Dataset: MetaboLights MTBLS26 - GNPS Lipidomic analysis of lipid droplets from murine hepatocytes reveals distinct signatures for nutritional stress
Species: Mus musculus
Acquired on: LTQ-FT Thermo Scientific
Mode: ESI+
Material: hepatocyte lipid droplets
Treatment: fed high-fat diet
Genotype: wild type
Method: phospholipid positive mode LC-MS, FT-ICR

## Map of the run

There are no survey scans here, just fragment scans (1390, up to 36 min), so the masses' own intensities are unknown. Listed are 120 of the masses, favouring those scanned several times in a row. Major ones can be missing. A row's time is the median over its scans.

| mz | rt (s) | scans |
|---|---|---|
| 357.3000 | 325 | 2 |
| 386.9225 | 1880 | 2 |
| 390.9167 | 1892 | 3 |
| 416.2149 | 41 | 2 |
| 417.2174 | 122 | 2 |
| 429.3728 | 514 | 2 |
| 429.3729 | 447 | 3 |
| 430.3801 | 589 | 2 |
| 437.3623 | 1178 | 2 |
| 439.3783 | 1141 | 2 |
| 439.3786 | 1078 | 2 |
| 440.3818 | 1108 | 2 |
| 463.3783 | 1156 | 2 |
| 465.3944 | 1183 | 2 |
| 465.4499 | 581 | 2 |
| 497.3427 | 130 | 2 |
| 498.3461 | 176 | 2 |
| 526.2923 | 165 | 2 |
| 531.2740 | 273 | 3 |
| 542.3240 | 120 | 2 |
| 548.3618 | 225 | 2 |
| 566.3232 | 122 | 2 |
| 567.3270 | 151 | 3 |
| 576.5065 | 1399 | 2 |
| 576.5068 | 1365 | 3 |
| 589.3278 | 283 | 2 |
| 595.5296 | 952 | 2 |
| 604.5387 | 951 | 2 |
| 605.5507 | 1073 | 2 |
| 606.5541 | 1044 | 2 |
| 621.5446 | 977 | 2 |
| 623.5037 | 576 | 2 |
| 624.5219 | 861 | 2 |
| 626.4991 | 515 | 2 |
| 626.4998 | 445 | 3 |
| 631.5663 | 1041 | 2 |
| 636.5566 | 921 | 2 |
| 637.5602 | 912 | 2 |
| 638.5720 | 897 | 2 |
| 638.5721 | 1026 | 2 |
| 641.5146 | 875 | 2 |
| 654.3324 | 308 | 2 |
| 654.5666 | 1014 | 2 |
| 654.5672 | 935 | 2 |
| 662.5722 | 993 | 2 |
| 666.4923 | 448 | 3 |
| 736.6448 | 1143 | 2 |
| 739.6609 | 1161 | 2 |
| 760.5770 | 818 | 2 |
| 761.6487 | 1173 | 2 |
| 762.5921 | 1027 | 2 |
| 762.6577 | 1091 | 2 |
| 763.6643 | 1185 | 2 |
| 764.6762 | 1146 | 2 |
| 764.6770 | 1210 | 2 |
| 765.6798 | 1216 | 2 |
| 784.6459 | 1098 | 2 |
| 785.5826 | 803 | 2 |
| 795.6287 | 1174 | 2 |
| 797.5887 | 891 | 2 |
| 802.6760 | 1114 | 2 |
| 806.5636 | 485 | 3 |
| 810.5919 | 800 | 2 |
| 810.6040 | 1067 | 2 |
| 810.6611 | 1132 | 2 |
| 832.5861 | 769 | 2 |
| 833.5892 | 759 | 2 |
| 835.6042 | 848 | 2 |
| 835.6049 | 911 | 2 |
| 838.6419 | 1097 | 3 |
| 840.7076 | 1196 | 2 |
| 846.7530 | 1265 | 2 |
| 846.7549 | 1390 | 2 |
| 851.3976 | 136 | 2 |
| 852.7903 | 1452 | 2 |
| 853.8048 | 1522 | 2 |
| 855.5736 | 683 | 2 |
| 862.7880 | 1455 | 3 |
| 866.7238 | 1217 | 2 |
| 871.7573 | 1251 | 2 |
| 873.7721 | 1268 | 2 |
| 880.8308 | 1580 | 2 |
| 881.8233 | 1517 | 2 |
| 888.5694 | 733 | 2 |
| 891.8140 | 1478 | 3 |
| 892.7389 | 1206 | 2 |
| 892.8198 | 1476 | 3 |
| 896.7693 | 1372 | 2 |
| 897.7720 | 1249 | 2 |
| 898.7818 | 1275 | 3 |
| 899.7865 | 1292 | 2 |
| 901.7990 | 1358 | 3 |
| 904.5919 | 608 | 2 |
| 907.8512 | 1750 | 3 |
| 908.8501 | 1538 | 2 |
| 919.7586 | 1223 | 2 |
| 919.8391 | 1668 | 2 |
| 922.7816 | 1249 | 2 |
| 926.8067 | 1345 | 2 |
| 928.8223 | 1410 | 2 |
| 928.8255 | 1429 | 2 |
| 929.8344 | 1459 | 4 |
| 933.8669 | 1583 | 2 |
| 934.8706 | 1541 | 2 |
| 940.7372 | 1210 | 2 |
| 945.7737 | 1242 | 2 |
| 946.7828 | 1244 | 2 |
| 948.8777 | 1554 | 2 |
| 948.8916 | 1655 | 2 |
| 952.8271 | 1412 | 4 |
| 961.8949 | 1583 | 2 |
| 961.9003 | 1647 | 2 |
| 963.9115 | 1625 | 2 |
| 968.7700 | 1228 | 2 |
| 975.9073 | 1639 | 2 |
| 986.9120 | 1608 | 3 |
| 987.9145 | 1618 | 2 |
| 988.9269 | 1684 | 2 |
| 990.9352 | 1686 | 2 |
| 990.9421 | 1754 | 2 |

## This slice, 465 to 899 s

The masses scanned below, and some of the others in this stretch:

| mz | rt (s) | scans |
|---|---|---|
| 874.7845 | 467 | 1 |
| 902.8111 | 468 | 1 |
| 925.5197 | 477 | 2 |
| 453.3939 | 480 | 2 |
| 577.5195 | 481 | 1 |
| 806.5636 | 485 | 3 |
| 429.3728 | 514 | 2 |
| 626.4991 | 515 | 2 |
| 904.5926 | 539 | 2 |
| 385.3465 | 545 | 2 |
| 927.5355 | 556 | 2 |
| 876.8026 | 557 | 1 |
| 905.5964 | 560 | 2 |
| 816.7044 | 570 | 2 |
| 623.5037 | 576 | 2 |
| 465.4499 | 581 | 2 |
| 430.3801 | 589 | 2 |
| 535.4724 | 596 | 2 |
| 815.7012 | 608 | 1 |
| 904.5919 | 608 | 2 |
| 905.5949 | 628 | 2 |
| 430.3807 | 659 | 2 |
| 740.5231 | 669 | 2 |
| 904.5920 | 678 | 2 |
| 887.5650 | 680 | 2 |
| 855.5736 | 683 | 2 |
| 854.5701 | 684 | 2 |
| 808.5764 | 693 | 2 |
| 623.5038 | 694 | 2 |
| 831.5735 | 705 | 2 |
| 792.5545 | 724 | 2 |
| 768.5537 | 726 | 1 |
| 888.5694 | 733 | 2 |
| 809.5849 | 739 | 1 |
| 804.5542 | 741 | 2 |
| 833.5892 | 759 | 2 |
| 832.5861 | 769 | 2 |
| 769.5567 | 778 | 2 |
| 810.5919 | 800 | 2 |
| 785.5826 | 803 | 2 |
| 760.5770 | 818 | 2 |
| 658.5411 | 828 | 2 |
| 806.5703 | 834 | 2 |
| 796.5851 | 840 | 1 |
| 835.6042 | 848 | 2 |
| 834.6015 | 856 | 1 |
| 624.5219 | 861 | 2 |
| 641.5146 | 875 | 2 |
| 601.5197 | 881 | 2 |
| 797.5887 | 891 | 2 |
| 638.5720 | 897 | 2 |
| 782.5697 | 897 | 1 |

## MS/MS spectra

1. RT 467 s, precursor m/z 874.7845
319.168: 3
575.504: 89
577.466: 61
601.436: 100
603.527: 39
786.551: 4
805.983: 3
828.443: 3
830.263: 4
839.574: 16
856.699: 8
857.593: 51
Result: Ion formula C55H104NO6+; adduct and structure open. Estimated probability 0.95. Likely class: Glycerolipids.
Peaks: 575.504 = C37H67O4+

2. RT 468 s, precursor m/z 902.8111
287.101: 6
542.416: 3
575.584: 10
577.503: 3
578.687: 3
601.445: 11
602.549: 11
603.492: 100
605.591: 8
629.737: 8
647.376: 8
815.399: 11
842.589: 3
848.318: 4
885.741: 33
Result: Best ion formula, uncertain: C57H108NO6+. Much of the strong signal is not assigned to this ion.

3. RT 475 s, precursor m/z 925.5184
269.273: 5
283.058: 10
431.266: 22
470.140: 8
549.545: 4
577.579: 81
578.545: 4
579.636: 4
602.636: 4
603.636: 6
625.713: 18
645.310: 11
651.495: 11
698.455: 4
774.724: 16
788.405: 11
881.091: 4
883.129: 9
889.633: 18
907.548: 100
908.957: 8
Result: Best ion formula, uncertain: C48H77O17+. Much of the strong signal is not assigned to this ion.

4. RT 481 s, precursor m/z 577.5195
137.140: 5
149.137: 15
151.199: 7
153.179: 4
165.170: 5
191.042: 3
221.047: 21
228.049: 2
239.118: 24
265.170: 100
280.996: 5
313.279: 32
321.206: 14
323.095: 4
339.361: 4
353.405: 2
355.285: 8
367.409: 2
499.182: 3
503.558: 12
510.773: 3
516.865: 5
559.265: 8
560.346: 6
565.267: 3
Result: Best ion formula, uncertain: C37H69O4+. Much of the strong signal is not assigned to this ion.

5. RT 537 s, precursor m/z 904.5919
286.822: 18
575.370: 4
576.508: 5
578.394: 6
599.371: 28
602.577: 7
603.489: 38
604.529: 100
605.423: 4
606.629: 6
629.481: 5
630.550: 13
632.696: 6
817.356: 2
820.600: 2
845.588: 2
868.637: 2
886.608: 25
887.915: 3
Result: Best ion formula, uncertain: C47H87NO13P+. Estimated probability 0.57.
Peaks: 575.370 = C30H56O8P+; 576.508 = C33H71NO4P+; 599.371 = C32H56O8P+; 604.529 = C38H70NO4+

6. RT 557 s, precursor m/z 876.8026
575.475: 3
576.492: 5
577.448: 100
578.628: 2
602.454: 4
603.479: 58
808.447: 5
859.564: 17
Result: Best ion formula, uncertain: C55H106NO6+. A better scan would help confirm this. Much of the strong signal is not assigned to this ion.

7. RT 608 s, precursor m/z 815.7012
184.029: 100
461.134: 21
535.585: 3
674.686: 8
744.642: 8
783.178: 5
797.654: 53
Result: Likely formula C47H95N2O6P ([M+H]+, ion C47H96N2O6P+). Estimated probability 0.74.
Peaks: 744.642 = C47H87NO3P+

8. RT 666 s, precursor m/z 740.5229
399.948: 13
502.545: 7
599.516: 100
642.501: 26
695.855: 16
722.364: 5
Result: A weak lead: PE 36:4, C41H74NO8P, [M+H]+. Estimated probability 0.52.
Peaks: 599.516 = C36H72O4P+

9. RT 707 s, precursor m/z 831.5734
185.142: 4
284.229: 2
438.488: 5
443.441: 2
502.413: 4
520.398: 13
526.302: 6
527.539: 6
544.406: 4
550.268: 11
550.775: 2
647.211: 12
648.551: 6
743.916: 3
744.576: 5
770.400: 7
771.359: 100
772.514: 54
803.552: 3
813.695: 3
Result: Best ion formula, uncertain: C48H81NO8P+. What was isolated is the M+1 isotope of that ion.

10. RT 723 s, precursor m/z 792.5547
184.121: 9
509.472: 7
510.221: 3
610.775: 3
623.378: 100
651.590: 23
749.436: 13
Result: Best ion formula, uncertain: C45H79NO8P+. This ion alone may not settle the call. Much of the strong signal is not assigned to this ion.

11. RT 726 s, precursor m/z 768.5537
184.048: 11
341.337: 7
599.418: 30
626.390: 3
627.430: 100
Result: Best ion formula, uncertain: C43H79NO8P+. A better scan would help confirm this. Estimated probability 0.73.

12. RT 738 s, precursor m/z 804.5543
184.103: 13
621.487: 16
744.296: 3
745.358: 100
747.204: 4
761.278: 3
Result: Best ion formula, uncertain: C46H79NO8P+. A better scan would help confirm this. Much of the strong signal is not assigned to this ion.

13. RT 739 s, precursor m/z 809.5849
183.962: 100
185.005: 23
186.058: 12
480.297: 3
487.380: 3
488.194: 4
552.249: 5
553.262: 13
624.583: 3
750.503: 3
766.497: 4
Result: Best ion formula, uncertain: C45H82N2O8P+. A better scan would help confirm this. Much of the strong signal is not assigned to this ion.

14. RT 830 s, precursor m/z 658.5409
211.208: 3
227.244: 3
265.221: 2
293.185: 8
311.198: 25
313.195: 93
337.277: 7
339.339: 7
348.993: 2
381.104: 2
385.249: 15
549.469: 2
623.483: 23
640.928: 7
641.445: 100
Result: Best ion formula, uncertain: C39H73NNaO5+. This ion alone may not settle the call.

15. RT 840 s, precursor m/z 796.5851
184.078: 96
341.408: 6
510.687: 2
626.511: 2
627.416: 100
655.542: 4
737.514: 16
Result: Ion formula C45H83NO8P+; adduct and structure open. Much of the strong signal is not assigned to this ion.

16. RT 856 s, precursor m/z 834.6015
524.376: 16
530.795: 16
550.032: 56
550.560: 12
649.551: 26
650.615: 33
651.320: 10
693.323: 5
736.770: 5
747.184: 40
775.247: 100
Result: Best ion formula, uncertain: C48H85NO8P+. Much of the strong signal is not assigned to this ion.

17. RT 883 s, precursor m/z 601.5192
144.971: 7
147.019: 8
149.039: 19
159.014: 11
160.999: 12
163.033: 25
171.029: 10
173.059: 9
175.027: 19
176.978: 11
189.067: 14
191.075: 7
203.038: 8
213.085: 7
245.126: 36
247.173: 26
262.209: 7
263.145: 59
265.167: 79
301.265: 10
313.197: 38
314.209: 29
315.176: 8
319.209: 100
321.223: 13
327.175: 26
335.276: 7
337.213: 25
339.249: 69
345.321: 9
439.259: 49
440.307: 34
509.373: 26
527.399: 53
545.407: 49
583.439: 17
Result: Best ion formula, uncertain: C39H69O4+. Much of the strong signal is not assigned to this ion.

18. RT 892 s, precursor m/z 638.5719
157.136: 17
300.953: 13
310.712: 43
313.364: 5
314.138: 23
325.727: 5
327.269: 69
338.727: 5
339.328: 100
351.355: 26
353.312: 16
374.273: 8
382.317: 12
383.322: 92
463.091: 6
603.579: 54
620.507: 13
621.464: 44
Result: Best ion formula, uncertain: C39H76NO5+. A better scan would help confirm this. Much of the strong signal is not assigned to this ion.

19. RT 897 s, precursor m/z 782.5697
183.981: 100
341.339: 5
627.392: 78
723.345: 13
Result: A weak lead: PC 36:4, C44H80NO8P, [M+H]+. Estimated probability 0.69.
Peaks: 341.339 = C22H45O2+

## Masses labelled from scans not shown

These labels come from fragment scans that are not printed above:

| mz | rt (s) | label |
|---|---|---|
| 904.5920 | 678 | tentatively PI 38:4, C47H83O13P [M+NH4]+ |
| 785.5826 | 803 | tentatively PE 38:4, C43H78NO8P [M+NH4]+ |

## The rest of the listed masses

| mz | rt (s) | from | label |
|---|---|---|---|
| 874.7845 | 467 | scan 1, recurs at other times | C55H104NO6+ (perhaps background, or a peak's tail) |
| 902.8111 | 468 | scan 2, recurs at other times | tentatively C57H108NO6+ (the spectrum may be mixed) (perhaps background, or a peak's tail) |
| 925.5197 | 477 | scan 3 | tentatively C48H77O17+ (the spectrum may be mixed) |
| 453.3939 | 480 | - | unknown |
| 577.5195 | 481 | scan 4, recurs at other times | tentatively C37H69O4+ (the spectrum may be mixed) (perhaps background, or a peak's tail) |
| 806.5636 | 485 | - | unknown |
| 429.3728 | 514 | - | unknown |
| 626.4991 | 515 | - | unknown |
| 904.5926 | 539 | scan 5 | tentatively C47H87NO13P+ |
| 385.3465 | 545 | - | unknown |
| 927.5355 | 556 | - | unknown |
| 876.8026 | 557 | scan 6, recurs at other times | tentatively C55H106NO6+ (the spectrum may be mixed) (perhaps background, or a peak's tail) |
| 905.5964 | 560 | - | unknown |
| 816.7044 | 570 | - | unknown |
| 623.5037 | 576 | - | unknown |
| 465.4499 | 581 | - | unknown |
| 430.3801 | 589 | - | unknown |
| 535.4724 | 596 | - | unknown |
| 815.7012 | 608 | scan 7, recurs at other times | probably C47H95N2O6P [M+H]+ (perhaps background, or a peak's tail) |
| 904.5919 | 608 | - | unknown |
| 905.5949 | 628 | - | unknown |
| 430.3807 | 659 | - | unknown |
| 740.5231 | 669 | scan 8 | tentatively PE 36:4, C41H74NO8P [M+H]+ |
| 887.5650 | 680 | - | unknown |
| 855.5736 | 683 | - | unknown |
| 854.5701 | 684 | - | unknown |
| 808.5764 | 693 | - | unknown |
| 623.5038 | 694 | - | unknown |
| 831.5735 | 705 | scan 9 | perhaps an isotope peak of C48H81NO8P+ |
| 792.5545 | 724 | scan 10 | tentatively C45H79NO8P+ (the spectrum may be mixed) |
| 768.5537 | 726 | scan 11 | tentatively C43H79NO8P+ |
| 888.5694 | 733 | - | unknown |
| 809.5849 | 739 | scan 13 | tentatively C45H82N2O8P+ (the spectrum may be mixed) |
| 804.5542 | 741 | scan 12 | tentatively C46H79NO8P+ (the spectrum may be mixed) |
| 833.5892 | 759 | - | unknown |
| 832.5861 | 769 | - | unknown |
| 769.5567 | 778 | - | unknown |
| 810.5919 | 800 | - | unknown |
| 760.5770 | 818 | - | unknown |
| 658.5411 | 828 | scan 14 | tentatively C39H73NNaO5+ |
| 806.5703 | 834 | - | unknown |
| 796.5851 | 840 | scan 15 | probably C45H83NO8P+ (the spectrum may be mixed) |
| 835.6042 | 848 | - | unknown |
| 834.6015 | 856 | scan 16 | tentatively C48H85NO8P+ (the spectrum may be mixed) |
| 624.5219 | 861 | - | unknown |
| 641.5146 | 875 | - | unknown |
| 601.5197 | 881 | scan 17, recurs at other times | tentatively C39H69O4+ (the spectrum may be mixed) (perhaps background, or a peak's tail) |
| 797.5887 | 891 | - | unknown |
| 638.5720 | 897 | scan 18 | tentatively C39H76NO5+ (the spectrum may be mixed) |
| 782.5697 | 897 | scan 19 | tentatively PC 36:4, C44H80NO8P [M+H]+ |